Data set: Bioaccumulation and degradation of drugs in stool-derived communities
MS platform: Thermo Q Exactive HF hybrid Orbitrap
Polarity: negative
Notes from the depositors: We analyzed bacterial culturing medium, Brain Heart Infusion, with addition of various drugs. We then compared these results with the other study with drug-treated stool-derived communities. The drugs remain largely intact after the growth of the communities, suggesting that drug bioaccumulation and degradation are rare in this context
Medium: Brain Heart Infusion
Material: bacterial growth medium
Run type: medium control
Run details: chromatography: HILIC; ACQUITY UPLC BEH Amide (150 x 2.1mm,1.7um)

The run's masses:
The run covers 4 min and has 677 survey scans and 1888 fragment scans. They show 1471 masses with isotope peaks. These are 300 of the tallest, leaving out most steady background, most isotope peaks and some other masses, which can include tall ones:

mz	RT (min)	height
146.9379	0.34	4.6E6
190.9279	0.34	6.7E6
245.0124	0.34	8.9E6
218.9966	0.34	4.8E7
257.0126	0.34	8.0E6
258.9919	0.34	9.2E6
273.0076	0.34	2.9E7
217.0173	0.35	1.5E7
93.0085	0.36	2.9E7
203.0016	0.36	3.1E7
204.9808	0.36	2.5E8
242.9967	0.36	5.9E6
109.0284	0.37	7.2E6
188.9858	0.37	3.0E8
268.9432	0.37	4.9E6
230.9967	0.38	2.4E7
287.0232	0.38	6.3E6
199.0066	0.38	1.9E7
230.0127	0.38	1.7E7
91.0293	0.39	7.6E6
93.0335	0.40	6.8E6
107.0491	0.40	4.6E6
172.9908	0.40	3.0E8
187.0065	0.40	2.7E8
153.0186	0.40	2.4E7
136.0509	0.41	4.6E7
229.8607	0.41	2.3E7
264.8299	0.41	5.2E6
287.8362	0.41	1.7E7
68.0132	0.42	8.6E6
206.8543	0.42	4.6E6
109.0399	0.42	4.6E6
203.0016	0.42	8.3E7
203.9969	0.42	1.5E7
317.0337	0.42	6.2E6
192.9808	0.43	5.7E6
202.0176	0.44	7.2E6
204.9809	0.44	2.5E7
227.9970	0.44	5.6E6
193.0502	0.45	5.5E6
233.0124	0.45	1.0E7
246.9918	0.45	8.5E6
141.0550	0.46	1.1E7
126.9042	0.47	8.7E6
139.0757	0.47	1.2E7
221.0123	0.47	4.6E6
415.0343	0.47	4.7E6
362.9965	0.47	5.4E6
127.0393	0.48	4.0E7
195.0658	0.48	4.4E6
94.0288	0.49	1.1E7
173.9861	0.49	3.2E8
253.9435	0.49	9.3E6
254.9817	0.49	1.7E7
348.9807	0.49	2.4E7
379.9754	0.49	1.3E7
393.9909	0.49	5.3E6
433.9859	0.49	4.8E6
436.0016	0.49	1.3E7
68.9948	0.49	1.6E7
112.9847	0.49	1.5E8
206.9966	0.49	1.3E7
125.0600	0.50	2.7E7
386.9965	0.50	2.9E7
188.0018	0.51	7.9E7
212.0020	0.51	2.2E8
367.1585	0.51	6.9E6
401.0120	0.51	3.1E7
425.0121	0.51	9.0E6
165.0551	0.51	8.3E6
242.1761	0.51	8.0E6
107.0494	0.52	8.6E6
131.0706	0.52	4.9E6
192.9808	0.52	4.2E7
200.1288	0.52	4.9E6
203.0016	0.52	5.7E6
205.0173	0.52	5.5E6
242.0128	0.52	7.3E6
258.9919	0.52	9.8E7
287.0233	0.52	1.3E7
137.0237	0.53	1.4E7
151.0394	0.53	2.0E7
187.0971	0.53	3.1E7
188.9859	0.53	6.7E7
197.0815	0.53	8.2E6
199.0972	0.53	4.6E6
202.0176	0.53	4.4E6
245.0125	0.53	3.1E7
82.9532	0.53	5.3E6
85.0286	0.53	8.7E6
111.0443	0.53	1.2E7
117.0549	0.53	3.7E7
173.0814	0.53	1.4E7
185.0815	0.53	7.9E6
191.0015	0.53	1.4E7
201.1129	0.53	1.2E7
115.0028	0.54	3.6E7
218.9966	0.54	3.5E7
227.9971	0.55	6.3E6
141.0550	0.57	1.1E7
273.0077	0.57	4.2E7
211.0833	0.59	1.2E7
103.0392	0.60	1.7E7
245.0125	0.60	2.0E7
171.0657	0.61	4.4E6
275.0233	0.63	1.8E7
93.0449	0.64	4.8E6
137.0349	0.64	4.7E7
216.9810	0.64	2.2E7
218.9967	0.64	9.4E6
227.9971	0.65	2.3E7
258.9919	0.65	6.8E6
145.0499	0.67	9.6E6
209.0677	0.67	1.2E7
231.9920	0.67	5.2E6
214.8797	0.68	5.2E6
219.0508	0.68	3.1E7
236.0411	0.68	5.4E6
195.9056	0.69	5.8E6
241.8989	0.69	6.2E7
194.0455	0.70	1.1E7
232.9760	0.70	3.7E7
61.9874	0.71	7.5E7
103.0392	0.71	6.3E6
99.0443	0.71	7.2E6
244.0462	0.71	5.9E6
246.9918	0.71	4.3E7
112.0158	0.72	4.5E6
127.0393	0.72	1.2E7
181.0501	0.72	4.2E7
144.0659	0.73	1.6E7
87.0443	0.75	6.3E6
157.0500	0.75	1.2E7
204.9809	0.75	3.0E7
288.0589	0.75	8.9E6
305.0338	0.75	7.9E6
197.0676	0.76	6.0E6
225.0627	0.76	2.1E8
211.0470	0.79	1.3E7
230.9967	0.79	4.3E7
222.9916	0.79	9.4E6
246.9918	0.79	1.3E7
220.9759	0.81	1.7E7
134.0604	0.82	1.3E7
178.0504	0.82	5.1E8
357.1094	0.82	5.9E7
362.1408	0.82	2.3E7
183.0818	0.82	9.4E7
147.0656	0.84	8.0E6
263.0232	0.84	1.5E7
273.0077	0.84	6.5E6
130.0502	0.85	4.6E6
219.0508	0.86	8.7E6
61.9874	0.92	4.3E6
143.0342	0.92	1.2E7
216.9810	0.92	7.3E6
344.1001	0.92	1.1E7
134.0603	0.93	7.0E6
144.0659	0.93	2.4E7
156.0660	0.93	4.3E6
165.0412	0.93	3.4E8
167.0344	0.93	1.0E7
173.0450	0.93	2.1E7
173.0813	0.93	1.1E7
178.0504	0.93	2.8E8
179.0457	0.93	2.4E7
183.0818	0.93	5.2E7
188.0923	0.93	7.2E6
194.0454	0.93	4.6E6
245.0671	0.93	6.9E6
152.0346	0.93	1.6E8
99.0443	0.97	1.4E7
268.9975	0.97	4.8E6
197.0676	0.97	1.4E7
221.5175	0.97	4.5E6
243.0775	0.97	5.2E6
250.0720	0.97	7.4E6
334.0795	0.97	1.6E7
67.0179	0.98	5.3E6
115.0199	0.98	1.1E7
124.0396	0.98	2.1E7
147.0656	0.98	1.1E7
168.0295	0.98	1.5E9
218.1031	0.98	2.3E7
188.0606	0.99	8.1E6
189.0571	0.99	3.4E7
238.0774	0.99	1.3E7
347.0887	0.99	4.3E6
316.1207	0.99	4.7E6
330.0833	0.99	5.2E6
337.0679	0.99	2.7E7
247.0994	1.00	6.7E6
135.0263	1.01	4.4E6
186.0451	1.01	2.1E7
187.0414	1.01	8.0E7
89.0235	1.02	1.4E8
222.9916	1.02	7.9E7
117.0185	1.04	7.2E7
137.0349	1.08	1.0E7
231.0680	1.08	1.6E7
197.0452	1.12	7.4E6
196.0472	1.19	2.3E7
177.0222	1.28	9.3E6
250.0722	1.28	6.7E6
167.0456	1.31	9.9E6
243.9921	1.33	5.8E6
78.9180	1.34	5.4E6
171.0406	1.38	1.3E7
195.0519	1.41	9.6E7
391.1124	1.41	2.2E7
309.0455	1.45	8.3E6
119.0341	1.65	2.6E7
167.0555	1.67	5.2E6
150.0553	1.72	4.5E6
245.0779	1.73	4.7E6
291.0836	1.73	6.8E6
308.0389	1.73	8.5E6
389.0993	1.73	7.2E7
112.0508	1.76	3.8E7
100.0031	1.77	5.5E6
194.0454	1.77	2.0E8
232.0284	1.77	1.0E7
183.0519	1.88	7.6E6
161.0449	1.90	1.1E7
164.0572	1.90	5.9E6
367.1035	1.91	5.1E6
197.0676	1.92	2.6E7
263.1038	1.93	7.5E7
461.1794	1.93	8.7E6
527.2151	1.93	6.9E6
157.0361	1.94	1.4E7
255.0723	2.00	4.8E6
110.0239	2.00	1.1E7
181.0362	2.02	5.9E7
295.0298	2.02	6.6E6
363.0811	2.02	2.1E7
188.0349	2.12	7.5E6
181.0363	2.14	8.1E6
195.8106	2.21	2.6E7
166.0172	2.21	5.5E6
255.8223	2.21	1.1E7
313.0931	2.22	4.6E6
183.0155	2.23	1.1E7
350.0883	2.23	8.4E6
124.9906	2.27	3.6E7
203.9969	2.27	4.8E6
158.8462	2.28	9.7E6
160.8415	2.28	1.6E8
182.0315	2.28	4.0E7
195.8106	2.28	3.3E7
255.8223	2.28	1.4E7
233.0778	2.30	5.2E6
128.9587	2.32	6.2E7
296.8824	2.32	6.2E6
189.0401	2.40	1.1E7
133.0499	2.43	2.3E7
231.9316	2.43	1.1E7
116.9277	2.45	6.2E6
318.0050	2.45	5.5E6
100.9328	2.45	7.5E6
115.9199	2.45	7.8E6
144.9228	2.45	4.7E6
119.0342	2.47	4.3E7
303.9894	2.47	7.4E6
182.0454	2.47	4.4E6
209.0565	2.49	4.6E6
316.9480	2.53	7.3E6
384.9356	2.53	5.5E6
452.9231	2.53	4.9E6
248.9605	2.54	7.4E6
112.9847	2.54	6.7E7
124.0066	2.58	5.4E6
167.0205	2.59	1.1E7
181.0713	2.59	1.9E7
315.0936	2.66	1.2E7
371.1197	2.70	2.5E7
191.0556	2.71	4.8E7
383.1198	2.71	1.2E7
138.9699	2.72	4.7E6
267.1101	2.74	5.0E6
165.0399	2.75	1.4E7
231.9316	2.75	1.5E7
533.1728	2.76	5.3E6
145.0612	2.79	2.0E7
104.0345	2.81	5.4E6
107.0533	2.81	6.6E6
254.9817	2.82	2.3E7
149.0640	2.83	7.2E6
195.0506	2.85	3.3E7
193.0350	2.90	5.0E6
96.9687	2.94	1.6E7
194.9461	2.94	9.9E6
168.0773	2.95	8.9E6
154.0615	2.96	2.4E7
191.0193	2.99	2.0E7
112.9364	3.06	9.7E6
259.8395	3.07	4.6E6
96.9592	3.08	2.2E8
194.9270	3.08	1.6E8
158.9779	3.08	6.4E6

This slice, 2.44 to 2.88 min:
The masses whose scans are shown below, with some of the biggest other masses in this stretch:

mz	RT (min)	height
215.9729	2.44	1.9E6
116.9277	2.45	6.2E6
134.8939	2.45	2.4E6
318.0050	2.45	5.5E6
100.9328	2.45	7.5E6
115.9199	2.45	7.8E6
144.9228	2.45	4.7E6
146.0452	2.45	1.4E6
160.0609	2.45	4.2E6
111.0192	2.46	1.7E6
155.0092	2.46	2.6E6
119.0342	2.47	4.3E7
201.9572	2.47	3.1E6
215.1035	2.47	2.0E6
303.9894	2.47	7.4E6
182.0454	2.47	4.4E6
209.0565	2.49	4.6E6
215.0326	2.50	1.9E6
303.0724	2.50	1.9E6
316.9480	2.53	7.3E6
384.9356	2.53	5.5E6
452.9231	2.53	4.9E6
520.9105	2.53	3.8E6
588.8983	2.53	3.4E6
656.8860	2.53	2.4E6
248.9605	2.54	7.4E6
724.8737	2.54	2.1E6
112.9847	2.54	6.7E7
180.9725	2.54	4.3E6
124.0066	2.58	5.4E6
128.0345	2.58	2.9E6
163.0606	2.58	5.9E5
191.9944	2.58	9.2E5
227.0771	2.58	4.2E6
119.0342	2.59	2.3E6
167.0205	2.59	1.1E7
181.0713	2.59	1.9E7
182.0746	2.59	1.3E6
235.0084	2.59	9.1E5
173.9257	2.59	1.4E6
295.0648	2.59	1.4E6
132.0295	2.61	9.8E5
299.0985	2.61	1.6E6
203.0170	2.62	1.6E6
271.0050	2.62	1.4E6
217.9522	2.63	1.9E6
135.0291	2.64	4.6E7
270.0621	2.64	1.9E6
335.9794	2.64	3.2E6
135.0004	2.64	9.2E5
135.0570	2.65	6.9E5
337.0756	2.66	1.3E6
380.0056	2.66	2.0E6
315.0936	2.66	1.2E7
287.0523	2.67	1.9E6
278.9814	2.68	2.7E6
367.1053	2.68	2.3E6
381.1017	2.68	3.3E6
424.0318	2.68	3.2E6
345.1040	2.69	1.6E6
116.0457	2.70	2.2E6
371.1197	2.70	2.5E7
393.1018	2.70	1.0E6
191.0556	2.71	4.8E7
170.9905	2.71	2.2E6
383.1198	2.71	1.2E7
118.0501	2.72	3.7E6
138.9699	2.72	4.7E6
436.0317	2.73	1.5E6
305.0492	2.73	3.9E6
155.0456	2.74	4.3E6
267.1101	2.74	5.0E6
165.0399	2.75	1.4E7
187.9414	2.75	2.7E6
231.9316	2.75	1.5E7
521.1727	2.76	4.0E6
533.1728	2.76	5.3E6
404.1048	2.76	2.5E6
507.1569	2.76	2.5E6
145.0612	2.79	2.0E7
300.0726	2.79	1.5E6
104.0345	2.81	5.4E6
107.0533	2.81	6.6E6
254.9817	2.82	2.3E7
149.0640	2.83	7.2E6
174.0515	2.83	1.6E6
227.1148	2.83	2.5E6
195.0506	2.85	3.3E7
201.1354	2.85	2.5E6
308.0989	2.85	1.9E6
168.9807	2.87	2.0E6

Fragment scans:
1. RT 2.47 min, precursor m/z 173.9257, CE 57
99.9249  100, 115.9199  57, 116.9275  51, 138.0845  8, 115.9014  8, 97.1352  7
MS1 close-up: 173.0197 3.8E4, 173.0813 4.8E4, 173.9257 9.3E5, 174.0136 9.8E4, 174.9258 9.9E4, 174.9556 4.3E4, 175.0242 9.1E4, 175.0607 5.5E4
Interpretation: Likely metal adduct ion. Confidence 0.86.

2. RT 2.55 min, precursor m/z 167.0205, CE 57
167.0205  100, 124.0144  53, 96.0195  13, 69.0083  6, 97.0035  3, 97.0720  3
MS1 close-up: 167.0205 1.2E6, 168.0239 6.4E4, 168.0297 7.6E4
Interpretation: Ion formula C5H3N4O3-; adduct and structure open. Confidence 0.92.
Peak formulas, by exact mass:
  69.0083 C2HN2O- loss of C3H2N2O2
  96.0195 C3H2N3O- loss of C2HNO2
  97.0035 C3HN2O2- loss of C2H2N2O
  124.0144 C4H2N3O2- loss of HNCO
  167.0205 C5H3N4O3- (precursor)

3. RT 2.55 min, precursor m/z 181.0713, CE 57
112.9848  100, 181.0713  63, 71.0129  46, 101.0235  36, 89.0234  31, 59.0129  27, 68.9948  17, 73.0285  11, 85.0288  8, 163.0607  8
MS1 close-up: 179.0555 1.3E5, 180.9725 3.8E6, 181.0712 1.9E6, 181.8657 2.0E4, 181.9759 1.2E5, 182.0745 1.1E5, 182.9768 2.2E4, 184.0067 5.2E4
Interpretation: Likely Mannitol, OCC(O)C(O)C(O)C(O)CO or a close isomer (C6H14O6, [M-H]-). Confidence 0.88. The spectrum may be mixed.
Peak formulas, by exact mass:
  59.0129 C2H3O2-
  71.0129 C3H3O2-
  73.0285 C3H5O2-
  85.0288 C4H5O2-
  89.0234 C3H5O3- loss of C3H8O3
  101.0235 C4H5O3-
  163.0607 C6H11O5- loss of H2O
  181.0713 C6H13O6- (precursor)

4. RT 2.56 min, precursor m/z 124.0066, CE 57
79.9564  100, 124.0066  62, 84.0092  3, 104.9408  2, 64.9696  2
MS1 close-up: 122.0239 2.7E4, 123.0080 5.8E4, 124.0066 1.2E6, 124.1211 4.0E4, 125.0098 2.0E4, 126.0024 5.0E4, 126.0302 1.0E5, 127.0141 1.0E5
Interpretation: Tentatively Taurine, NCCS(=O)(=O)O (C2H7NO3S, [M-H]-). Confidence 0.68.
Structure candidates for C2H7NO3S [M-H]-, most likely first:
  Taurine, NCCS(=O)(=O)O (0.68)
  none of these (0.32)

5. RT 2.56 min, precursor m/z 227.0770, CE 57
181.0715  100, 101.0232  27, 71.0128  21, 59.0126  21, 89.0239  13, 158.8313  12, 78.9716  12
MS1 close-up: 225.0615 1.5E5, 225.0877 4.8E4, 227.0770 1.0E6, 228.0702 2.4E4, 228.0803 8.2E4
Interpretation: Comes out with scan 3, and the two masses fit one molecule, C6H14O6, as [M-H]- there and [M+HCOO]- here. So this ion is probably C7H15O8-.
Peak formulas, by exact mass:
  59.0126 C2H3O2-
  71.0128 C3H3O2-
  89.0239 C3H5O3-
  101.0232 C4H5O3-
  181.0715 C6H13O6- loss of CH2O2

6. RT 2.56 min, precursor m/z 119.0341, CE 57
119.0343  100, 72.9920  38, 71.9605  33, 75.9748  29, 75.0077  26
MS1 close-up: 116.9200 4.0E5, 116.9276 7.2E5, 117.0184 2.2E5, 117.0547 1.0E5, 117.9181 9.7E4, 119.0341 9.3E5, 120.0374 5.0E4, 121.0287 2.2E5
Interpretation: Ion formula C4H7O4-; adduct and structure open. Confidence 0.92.
Peak formulas, by exact mass:
  72.9920 C2HO3- loss of C2H6O
  75.0077 C2H3O3- loss of C2H4O
  119.0343 C4H7O4- (precursor)

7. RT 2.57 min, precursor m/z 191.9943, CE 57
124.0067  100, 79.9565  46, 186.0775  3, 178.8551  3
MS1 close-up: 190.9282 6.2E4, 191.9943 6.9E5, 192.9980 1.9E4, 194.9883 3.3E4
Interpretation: Comes out with scan 4, and the two masses fit one molecule, C2H7NO3S, as [M-H]- there and [M-H+HCOONa]- here. Tentatively Taurine, NCCS(=O)(=O)O (C2H7NO3S, [M-H+HCOONa]-). Another ion of the same compound would help confirm this. Confidence 0.57.
Peak formulas, by exact mass:
  124.0067 C2H6NO3S- loss of CHNaO2

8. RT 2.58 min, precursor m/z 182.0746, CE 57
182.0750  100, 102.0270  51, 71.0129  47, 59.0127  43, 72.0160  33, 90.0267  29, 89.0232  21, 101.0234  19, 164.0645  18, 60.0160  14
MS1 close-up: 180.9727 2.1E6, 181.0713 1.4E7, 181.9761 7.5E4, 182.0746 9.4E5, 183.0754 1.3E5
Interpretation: Ion formula C6H13O6-; adduct and structure open. The selected precursor is its M+1 isotope peak.

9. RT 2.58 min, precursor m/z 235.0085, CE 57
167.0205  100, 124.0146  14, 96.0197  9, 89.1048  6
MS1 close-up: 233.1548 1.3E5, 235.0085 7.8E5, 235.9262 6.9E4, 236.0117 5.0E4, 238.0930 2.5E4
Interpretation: Tentatively Uric acid, O=c1[nH]c(=O)c2[nH]c(O)nc2[nH]1 (C5H4N4O3, [M-H+HCOONa]-). Another ion of the same compound would help confirm this. Confidence 0.64.
Peak formulas, by exact mass:
  96.0197 C3H2N3O-
  124.0146 C4H2N3O2-
  167.0205 C5H3N4O3- loss of CHNaO2

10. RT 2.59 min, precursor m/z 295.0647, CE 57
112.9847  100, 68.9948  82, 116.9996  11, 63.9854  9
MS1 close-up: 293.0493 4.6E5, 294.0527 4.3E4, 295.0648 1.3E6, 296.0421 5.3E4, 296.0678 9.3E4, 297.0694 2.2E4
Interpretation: Appears at about the same time as scan 3, and together they fit one molecule, C6H14O6, as [M-H]- there and [M+CF3COO]- here. Likely Mannitol, OCC(O)C(O)C(O)C(O)CO or a close isomer (C6H14O6, [M+CF3COO]-). Another ion of the same compound would help confirm this. Confidence 0.77.
Peak formulas, by exact mass:
  68.9948 CF3-
  112.9847 C2F3O2-

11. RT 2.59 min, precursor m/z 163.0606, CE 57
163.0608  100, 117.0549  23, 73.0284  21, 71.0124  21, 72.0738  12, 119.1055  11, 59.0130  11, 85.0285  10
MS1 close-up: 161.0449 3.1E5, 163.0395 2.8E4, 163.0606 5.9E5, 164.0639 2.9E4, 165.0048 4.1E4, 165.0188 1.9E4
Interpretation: Comes out with scan 3, and together they fit one molecule, C6H14O6, as [M-H]- there and [M-H-H2O]- here. The ion is then C6H11O5-.
Peak formulas, by exact mass:
  59.0130 C2H3O2-
  71.0124 C3H3O2- loss of C3H8O3
  73.0284 C3H5O2- loss of C3H6O3
  85.0285 C4H5O2- loss of C2H6O3
  117.0549 C5H9O3- loss of CH2O2
  163.0608 C6H11O5- (precursor)

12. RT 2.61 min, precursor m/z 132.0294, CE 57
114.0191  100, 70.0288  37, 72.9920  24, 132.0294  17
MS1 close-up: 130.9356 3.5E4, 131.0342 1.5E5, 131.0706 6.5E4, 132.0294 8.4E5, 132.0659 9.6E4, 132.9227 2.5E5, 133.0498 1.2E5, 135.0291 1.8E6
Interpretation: Likely formula C4H7NO4 ([M-H]-, ion C4H6NO4-). Confidence 0.98.
Peak formulas, by exact mass:
  70.0288 C3H4NO- loss of CH2O3
  72.9920 C2HO3- loss of C2H5NO
  114.0191 C4H4NO3- loss of H2O
  132.0294 C4H6NO4- (precursor)
Structure candidates for C4H7NO4 [M-H]-, most likely first:
  4-amino-2-hydroxy-4-oxobutanoic acid, NC(=O)CC(O)C(=O)O (0.12)
  3-amino-2-hydroxy-4-oxobutanoic acid, NC(C=O)C(O)C(=O)O (in silico) (0.09)
  4,4-dihydroxy-2-iminobutanoic acid, N=C(CC(O)O)C(=O)O (0.05)
  none of these (0.74)

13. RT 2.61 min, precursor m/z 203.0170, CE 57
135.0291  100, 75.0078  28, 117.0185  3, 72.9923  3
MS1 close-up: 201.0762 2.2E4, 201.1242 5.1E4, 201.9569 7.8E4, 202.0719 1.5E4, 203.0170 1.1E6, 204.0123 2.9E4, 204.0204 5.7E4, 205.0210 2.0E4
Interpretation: Tentatively Threonic acid, O=C(O)C(O)C(O)CO (C4H8O5, [M-H+HCOONa]-). Another ion of the same compound would help confirm this. Confidence 0.68.
Peak formulas, by exact mass:
  75.0078 C2H3O3-
  135.0291 C4H7O5- loss of CHNaO2

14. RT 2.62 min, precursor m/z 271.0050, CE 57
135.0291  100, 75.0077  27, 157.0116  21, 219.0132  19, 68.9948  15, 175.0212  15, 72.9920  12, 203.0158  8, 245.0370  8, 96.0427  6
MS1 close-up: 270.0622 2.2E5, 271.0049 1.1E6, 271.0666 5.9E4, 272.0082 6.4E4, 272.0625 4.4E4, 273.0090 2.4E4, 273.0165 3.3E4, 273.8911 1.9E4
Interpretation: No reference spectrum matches. No confident formula.

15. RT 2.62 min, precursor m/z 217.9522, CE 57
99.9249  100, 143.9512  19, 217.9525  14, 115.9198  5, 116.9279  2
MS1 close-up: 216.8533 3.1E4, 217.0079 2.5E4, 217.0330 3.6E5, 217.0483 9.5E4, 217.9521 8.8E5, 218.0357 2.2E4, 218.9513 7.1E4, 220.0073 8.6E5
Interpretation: Likely inorganic or metal-containing ion. Confidence 0.65.

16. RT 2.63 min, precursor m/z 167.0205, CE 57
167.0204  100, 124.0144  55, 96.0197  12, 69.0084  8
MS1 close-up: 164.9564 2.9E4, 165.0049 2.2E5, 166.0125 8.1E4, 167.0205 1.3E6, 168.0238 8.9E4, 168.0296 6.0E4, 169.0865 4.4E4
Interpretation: Appears at about the same time as scan 9, and the two masses fit one molecule, C5H4N4O3, as [M-H+HCOONa]- there and [M-H]- here. Uric acid, O=c1[nH]c(=O)c2[nH]c(O)nc2[nH]1; C5H4N4O3, [M-H]-. No standard was run. Confidence 0.96.
Peak formulas, by exact mass:
  69.0084 C2HN2O- loss of C3H2N2O2
  96.0197 C3H2N3O- loss of C2HNO2
  124.0144 C4H2N3O2- loss of HNCO
  167.0204 C5H3N4O3- (precursor)
Structure candidates for C5H4N4O3 [M-H]-, most likely first:
  Uric acid, O=c1[nH]c(=O)c2[nH]c(O)nc2[nH]1 (0.96)
  none of these (0.04)

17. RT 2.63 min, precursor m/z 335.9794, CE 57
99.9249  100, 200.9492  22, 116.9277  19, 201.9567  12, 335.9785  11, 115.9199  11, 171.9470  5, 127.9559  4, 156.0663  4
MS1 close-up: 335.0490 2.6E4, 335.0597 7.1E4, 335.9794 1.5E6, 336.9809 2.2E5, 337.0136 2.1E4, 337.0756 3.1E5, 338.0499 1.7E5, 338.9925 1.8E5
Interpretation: Likely inorganic or metal-containing ion. Confidence 0.65.

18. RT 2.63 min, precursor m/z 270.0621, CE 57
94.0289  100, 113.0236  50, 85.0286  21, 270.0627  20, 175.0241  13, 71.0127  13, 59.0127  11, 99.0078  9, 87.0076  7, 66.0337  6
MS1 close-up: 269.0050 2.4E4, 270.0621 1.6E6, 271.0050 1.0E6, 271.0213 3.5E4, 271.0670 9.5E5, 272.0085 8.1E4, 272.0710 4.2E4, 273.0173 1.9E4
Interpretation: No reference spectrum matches. No confident formula. Losses from the precursor: C6H8O6 to 94.0289.

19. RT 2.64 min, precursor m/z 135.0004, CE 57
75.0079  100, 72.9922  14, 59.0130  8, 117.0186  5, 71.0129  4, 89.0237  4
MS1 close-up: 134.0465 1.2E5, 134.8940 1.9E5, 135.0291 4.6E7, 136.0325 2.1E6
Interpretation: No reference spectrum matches. No confident formula. The spectrum may be mixed.

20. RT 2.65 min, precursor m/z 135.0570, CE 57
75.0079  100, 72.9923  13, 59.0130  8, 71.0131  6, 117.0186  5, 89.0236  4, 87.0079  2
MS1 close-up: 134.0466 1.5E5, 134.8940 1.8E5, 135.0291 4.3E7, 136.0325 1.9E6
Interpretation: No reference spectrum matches. No confident formula. The spectrum may be mixed.

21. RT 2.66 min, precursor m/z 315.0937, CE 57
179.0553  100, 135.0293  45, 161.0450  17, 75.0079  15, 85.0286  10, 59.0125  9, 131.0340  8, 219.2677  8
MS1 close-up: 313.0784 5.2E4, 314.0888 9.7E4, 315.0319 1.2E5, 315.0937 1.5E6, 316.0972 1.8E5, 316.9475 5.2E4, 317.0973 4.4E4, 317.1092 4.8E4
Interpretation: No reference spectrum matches. Ranked ion formulas (unconfirmed): C11H15N4O7-, score 0.19; C11H23O6S2-, score 0.12. Losses from the precursor: C6H12O6 to 135.0293.

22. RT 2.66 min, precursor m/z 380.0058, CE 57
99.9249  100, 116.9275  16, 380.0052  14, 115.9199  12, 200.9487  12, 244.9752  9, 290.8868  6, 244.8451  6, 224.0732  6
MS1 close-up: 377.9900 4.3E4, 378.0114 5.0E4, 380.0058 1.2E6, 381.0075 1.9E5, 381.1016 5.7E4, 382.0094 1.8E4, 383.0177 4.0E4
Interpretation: Likely inorganic or metal-containing ion. Confidence 0.65.

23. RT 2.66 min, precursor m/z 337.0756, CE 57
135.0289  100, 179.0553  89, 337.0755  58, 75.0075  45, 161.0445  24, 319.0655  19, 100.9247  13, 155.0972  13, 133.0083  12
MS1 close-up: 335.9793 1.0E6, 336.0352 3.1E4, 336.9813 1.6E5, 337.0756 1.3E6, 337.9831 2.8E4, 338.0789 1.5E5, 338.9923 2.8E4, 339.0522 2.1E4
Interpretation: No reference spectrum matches. No confident formula. Losses from the precursor: H2O to 319.0655, C6H8O6 to 161.0445.

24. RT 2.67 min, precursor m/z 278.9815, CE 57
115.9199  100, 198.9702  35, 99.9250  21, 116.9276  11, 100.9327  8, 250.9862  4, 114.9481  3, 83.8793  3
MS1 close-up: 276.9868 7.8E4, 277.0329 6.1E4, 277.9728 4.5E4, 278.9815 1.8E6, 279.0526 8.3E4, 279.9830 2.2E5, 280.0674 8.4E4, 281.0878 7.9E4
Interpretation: Likely inorganic or metal-containing ion. Confidence 0.65.

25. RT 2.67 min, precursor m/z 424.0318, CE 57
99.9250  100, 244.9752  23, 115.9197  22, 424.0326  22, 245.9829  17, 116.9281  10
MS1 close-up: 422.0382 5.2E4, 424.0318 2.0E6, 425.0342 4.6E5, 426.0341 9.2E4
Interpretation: Likely inorganic or metal-containing ion. Confidence 0.65.

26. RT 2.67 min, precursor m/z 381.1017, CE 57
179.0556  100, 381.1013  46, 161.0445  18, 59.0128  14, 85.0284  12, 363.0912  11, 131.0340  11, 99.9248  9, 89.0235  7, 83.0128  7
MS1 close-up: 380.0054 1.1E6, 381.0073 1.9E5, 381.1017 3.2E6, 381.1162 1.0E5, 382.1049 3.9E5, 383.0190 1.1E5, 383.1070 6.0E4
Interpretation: Ion formula C12H22NaO12-; adduct and structure open. Another ion of the same compound would help confirm this. Confidence 0.97.
Peak formulas, by exact mass:
  59.0128 C2H3O2-
  83.0128 C4H3O2-
  85.0284 C4H5O2-
  89.0235 C3H5O3-
  131.0340 C5H7O4-
  161.0445 C6H9O5-
  179.0556 C6H11O6-
  363.0912 C12H20NaO11- loss of H2O
  381.1013 C12H22NaO12- (precursor)

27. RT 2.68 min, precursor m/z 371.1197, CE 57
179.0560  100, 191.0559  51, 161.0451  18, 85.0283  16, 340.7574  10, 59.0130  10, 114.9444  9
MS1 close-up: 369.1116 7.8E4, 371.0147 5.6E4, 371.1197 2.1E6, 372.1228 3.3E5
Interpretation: Ion formula C13H23O12-; adduct and structure open. Confidence 0.92.
Peak formulas, by exact mass:
  59.0130 C2H3O2-
  85.0283 C4H5O2-
  161.0451 C6H9O5-
  179.0560 C6H11O6-
  191.0559 C7H11O6-

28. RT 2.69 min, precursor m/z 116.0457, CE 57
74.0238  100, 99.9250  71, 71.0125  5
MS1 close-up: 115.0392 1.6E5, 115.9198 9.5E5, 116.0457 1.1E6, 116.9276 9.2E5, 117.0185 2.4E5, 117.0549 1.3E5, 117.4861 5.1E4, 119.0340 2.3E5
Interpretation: Tentative composition C3H6N3O2-. Confidence 0.55.
Peak formulas, by exact mass:
  74.0238 C2H4NO2- loss of CH2N2
Structure candidates for C3H7N3O2 [M-H]-, most likely first:
  Glycocyamine, NC(N)=NCC(=O)O (0.21)
  none of these (0.79)

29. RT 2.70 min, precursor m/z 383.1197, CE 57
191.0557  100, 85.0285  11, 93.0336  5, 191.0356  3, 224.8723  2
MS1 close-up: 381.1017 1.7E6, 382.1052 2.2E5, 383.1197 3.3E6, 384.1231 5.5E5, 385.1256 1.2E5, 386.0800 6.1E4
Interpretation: Ion formula C14H23O12-; adduct and structure open. Confidence 1.00.
Peak formulas, by exact mass:
  85.0285 C4H5O2-
  93.0336 C6H5O-
  191.0557 C7H11O6-

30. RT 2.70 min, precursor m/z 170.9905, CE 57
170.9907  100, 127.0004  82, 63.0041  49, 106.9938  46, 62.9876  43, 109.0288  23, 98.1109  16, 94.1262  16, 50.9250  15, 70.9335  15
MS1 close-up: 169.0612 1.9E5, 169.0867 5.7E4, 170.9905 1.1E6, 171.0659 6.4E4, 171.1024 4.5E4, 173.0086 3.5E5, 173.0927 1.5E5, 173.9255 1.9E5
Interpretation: Likely formula C4H3F3O4 ([M-H]-, ion C4H2F3O4-). Confidence 0.95. Likely class: Carboxylic acids and derivatives.
Peak formulas, by exact mass:
  62.9876 CFO2-
  63.0041 C2HF2-
  106.9938 C3HF2O2- loss of CHFO2
  127.0004 C3H2F3O2- loss of CO2
  170.9907 C4H2F3O4- (precursor)
Structure candidates for C4H3F3O4 [M-H]-, most likely first:
  2-(trifluoromethyl)propanedioic acid, O=C(O)C(C(=O)O)C(F)(F)F (0.19)
  2,2,3-trifluorobutanedioic acid, O=C(O)C(F)C(F)(F)C(=O)O (0.13)
  none of these (0.68)

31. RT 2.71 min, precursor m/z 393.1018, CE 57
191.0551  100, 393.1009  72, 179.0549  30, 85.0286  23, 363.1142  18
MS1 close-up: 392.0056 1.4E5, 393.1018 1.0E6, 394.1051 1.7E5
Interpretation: Likely formula C13H24O12 ([M+Na-2H]-, ion C13H22NaO12-). Another ion of the same compound would help confirm this. Confidence 0.85.
Peak formulas, by exact mass:
  85.0286 C4H5O2-
  179.0549 C6H11O6-
  191.0551 C7H11O6-
  393.1009 C13H22NaO12- (precursor)

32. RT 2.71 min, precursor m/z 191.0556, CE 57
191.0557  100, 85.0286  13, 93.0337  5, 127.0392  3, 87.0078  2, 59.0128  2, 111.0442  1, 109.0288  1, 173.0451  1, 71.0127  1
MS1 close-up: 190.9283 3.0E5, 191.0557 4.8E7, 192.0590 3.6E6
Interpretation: Comes out with scan 27, whose fragments include this mass, so it may be a piece broken off in the ion source. Going by this scan only: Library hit: Quinic acid; C7H12O6; [M-H]-; O=C(O)C1(O)CC(O)C(O)C(O)C1.
Peak formulas, by exact mass:
  59.0128 C2H3O2- acetate or sugar cross-ring ion
  71.0127 C3H3O2-
  85.0286 C4H5O2-
  87.0078 C3H3O3-
  93.0337 C6H5O-
  109.0288 C6H5O2-
  111.0442 C6H7O2- loss of CH4O4
  127.0392 C6H7O3- loss of CH2O2 + H2O
  173.0451 C7H9O5- loss of H2O
  191.0557 C7H11O6- (precursor)

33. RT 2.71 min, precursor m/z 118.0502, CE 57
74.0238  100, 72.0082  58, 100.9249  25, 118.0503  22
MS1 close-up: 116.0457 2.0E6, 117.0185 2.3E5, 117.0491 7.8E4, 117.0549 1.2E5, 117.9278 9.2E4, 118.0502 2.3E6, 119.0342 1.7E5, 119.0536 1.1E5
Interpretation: threonine, CC(O)C(N)C(=O)O; C4H9NO3, [M-H]-. No standard was run. Confidence 0.93.
Peak formulas, by exact mass:
  72.0082 C2H2NO2- loss of C2H6O
  74.0238 C2H4NO2- glycinate
  118.0503 C4H8NO3- (precursor)
Structure candidates for C4H9NO3 [M-H]-, most likely first:
  threonine, CC(O)C(N)C(=O)O (0.93)
  none of these (0.07)

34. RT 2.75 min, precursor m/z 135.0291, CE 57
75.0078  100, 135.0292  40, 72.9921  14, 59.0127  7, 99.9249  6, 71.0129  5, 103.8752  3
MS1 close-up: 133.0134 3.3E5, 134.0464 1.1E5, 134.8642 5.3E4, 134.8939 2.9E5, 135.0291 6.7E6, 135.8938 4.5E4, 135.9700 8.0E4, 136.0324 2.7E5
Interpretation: Appears at about the same time as scan 13, and together they fit one molecule, C4H8O5, as [M-H+HCOONa]- there and [M-H]- here. So this ion is probably C4H7O5-.
Peak formulas, by exact mass:
  59.0127 C2H3O2- loss of C2H4O3
  71.0129 C3H3O2- loss of CH2O2 + H2O
  72.9921 C2HO3- loss of C2H6O2
  75.0078 C2H3O3- loss of C2H4O2
  135.0292 C4H7O5- (precursor)

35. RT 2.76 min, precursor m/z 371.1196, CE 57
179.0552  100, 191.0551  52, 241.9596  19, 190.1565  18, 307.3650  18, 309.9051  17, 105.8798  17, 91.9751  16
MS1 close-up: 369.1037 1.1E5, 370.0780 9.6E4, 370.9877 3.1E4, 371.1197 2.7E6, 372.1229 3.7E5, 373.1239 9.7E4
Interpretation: Appears at about the same time as scan 31, and the two masses fit one molecule, C13H24O12, as [M+Na-2H]- there and [M-H]- here. The ion is then C13H23O12-.
Peak formulas, by exact mass:
  179.0552 C6H11O6-
  191.0551 C7H11O6-

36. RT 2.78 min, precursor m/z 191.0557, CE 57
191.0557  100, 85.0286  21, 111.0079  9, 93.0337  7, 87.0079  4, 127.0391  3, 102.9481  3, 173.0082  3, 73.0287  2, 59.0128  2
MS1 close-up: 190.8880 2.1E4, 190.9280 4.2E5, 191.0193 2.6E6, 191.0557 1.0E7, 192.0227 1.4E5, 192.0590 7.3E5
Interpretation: Elutes with scan 27, which has this ion among its fragments, so it may be a piece formed before the scan. Without that clue: [M-H]- of C7H12O6. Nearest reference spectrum Quinic acid, O=C(O)C1(O)CC(O)C(O)C(O)C1; the fit is partial, so an isomer is as likely.
Peak formulas, by exact mass:
  59.0128 C2H3O2-
  73.0287 C3H5O2-
  85.0286 C4H5O2-
  87.0079 C3H3O3-
  93.0337 C6H5O-
  127.0391 C6H7O3- loss of CH2O2 + H2O
  191.0557 C7H11O6- (precursor)

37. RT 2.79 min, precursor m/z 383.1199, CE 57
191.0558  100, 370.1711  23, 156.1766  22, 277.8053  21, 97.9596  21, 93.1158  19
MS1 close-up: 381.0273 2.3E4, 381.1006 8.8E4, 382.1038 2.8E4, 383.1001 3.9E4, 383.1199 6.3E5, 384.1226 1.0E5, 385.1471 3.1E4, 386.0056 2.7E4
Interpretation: Comes out with scan 32, and the two masses fit one molecule, C7H12O6, as [M-H]- there and [2M-H]- here. The ion is then C14H23O12-.

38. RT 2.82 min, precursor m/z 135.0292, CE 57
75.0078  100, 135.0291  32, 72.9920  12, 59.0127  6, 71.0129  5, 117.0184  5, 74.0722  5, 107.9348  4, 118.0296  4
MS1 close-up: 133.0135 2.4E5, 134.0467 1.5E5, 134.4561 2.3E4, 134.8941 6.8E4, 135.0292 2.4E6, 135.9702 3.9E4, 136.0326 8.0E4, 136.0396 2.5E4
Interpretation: This mass peaks at the same time as that of scan 13, and the two masses fit one molecule, C4H8O5, as [M-H+HCOONa]- there and [M-H]- here. [M-H]-, C4H8O5, O=C(O)C(O)C(O)CO, Threonic acid [level 2].
Peak formulas, by exact mass:
  59.0127 C2H3O2- acetate or sugar cross-ring ion
  71.0129 C3H3O2- loss of CH2O2 + H2O
  72.9920 C2HO3- loss of C2H6O2
  75.0078 C2H3O3- loss of C2H4O2
  117.0184 C4H5O4- loss of H2O
  135.0291 C4H7O5- (precursor)

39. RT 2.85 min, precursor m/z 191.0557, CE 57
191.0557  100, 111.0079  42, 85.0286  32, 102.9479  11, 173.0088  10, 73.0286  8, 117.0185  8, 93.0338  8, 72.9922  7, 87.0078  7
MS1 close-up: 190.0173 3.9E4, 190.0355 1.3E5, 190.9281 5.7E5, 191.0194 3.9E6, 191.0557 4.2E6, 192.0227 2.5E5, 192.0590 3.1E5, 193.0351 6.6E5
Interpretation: Comes out with scan 27, whose fragments include this mass, so it may be a piece formed before the scan. Without that clue: Ion formula C7H11O6-; adduct and structure open. Confidence 0.95.
Peak formulas, by exact mass:
  72.9922 C2HO3-
  73.0286 C3H5O2-
  85.0286 C4H5O2-
  87.0078 C3H3O3-
  93.0338 C6H5O-
  111.0079 C5H3O3-
  117.0185 C4H5O4- loss of C3H6O2
  191.0557 C7H11O6- (precursor)

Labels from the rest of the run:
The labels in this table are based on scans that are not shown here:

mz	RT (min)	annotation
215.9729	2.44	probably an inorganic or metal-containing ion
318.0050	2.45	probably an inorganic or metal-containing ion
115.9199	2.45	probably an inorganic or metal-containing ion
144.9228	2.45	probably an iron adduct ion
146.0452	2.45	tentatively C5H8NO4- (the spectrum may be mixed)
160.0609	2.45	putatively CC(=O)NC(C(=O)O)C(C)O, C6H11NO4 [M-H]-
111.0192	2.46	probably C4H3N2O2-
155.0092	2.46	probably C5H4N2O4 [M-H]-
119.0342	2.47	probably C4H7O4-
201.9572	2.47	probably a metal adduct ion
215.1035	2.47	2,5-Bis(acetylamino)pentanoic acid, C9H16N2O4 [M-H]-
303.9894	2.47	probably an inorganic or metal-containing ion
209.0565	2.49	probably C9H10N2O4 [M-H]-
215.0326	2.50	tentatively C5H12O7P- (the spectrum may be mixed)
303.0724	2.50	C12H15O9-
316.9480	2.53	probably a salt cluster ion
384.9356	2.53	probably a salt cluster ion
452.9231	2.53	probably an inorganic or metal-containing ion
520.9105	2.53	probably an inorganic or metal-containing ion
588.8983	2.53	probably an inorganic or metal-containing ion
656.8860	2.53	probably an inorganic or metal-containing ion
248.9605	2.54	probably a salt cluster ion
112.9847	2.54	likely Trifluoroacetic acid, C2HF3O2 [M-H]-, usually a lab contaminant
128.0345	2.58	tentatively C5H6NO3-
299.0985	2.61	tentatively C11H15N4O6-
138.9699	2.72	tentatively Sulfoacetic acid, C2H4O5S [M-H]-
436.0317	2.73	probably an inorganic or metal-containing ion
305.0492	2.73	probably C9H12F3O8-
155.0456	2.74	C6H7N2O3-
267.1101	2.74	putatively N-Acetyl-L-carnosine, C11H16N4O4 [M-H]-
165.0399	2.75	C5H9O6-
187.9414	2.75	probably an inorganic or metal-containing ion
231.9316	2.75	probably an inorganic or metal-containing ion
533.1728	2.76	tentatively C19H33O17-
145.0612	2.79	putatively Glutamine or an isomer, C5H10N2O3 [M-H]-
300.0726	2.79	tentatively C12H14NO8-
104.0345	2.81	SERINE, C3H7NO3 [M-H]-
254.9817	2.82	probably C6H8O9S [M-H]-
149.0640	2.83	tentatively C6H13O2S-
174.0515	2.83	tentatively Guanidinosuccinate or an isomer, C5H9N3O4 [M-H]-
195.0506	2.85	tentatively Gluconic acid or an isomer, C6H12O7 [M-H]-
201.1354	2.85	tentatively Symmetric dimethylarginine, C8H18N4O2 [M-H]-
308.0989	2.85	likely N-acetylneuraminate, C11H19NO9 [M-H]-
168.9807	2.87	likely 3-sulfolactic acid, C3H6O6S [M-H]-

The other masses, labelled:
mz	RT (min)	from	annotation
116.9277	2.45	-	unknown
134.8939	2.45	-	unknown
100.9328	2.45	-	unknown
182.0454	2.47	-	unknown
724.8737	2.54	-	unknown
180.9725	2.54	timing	probably [M-H+HCOONa]- of the molecule that gives 112.9847 (likely Trifluoroacetic acid), usually a lab contaminant
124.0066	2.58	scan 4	tentatively Taurine, C2H7NO3S [M-H]-
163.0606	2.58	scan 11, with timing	probably [M-H-H2O]- of the molecule that gives 181.0713 (likely Mannitol or an isomer)
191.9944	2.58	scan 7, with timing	probably [M-H+HCOONa]- of the molecule that gives 124.0066 (tentatively Taurine)
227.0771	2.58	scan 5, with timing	probably [M+HCOO]- of the molecule that gives 181.0713 (likely Mannitol or an isomer)
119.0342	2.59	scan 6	C4H7O4-
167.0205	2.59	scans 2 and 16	Uric acid, C5H4N4O3 [M-H]-
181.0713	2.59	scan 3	likely Mannitol or an isomer, C6H14O6 [M-H]- (the spectrum may be mixed)
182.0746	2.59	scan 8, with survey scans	probably an isotope peak of 181.0713
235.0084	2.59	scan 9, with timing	probably [M-H+HCOONa]- of the molecule that gives 167.0205 (Uric acid)
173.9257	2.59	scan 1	probably a metal adduct ion
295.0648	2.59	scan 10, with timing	probably [M+CF3COO]- of the molecule that gives 181.0713 (likely Mannitol or an isomer)
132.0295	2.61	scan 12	probably C4H7NO4 [M-H]-
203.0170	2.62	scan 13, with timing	probably [M-H+HCOONa]- of the molecule that gives 135.0291 (putatively Threonic acid)
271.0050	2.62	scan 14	unknown
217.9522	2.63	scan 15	probably an inorganic or metal-containing ion
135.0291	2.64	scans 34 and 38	putatively Threonic acid, C4H8O5 [M-H]-
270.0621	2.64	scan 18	unknown
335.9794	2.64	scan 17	probably an inorganic or metal-containing ion
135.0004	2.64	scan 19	unknown
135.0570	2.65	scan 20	unknown
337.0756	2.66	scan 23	unknown
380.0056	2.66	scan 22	probably an inorganic or metal-containing ion
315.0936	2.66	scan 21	unknown
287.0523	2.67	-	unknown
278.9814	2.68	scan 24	probably an inorganic or metal-containing ion
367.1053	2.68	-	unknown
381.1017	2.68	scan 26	probably C12H22NaO12-
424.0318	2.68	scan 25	probably an inorganic or metal-containing ion
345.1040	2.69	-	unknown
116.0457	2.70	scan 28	tentatively C3H6N3O2-
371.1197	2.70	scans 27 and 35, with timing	probably [M-H]- of the molecule that gives 393.1018 (C13H24O12)
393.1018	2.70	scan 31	probably C13H24O12 [M+Na-2H]-
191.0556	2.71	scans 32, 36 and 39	putatively Quinic acid, C7H12O6 [M-H]-
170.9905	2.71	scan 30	probably C4H3F3O4 [M-H]-
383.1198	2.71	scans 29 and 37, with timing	probably [2M-H]- of the molecule that gives 191.0556 (putatively Quinic acid)
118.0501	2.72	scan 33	threonine, C4H9NO3 [M-H]-
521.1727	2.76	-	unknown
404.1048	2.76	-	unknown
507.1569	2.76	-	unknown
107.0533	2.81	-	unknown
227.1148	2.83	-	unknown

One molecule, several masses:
- At 2.54 min, 2 masses probably come from one molecule, likely Trifluoroacetic acid (C2HF3O2), usually a lab contaminant: 112.9847 [M-H]- and 180.9725 [M-H+HCOONa]-.
- At 2.58 min, 2 masses probably come from one molecule, tentatively Taurine (C2H7NO3S): 124.0066 [M-H]- and 191.9944 [M-H+HCOONa]-.
- At 2.59 min, 4 masses probably come from one molecule, likely Mannitol or an isomer (C6H14O6): 181.0713 [M-H]-, 227.0771 [M+HCOO]-, 295.0648 [M+CF3COO]- and 163.0606 [M-H-H2O]-.
- At 2.59 min, 2 masses probably come from one molecule, Uric acid (C5H4N4O3): 167.0205 [M-H]- and 235.0084 [M-H+HCOONa]-.
- At 2.64 min, 2 masses probably come from one molecule, putatively Threonic acid (C4H8O5): 135.0291 [M-H]- and 203.0170 [M-H+HCOONa]-.
- At 2.70 min, 2 masses probably come from one molecule, C13H24O12: 393.1018 [M+Na-2H]- and 371.1197 [M-H]-.
- At 2.71 min, 2 masses probably come from one molecule, putatively Quinic acid (C7H12O6): 191.0556 [M-H]- and 383.1198 [2M-H]-.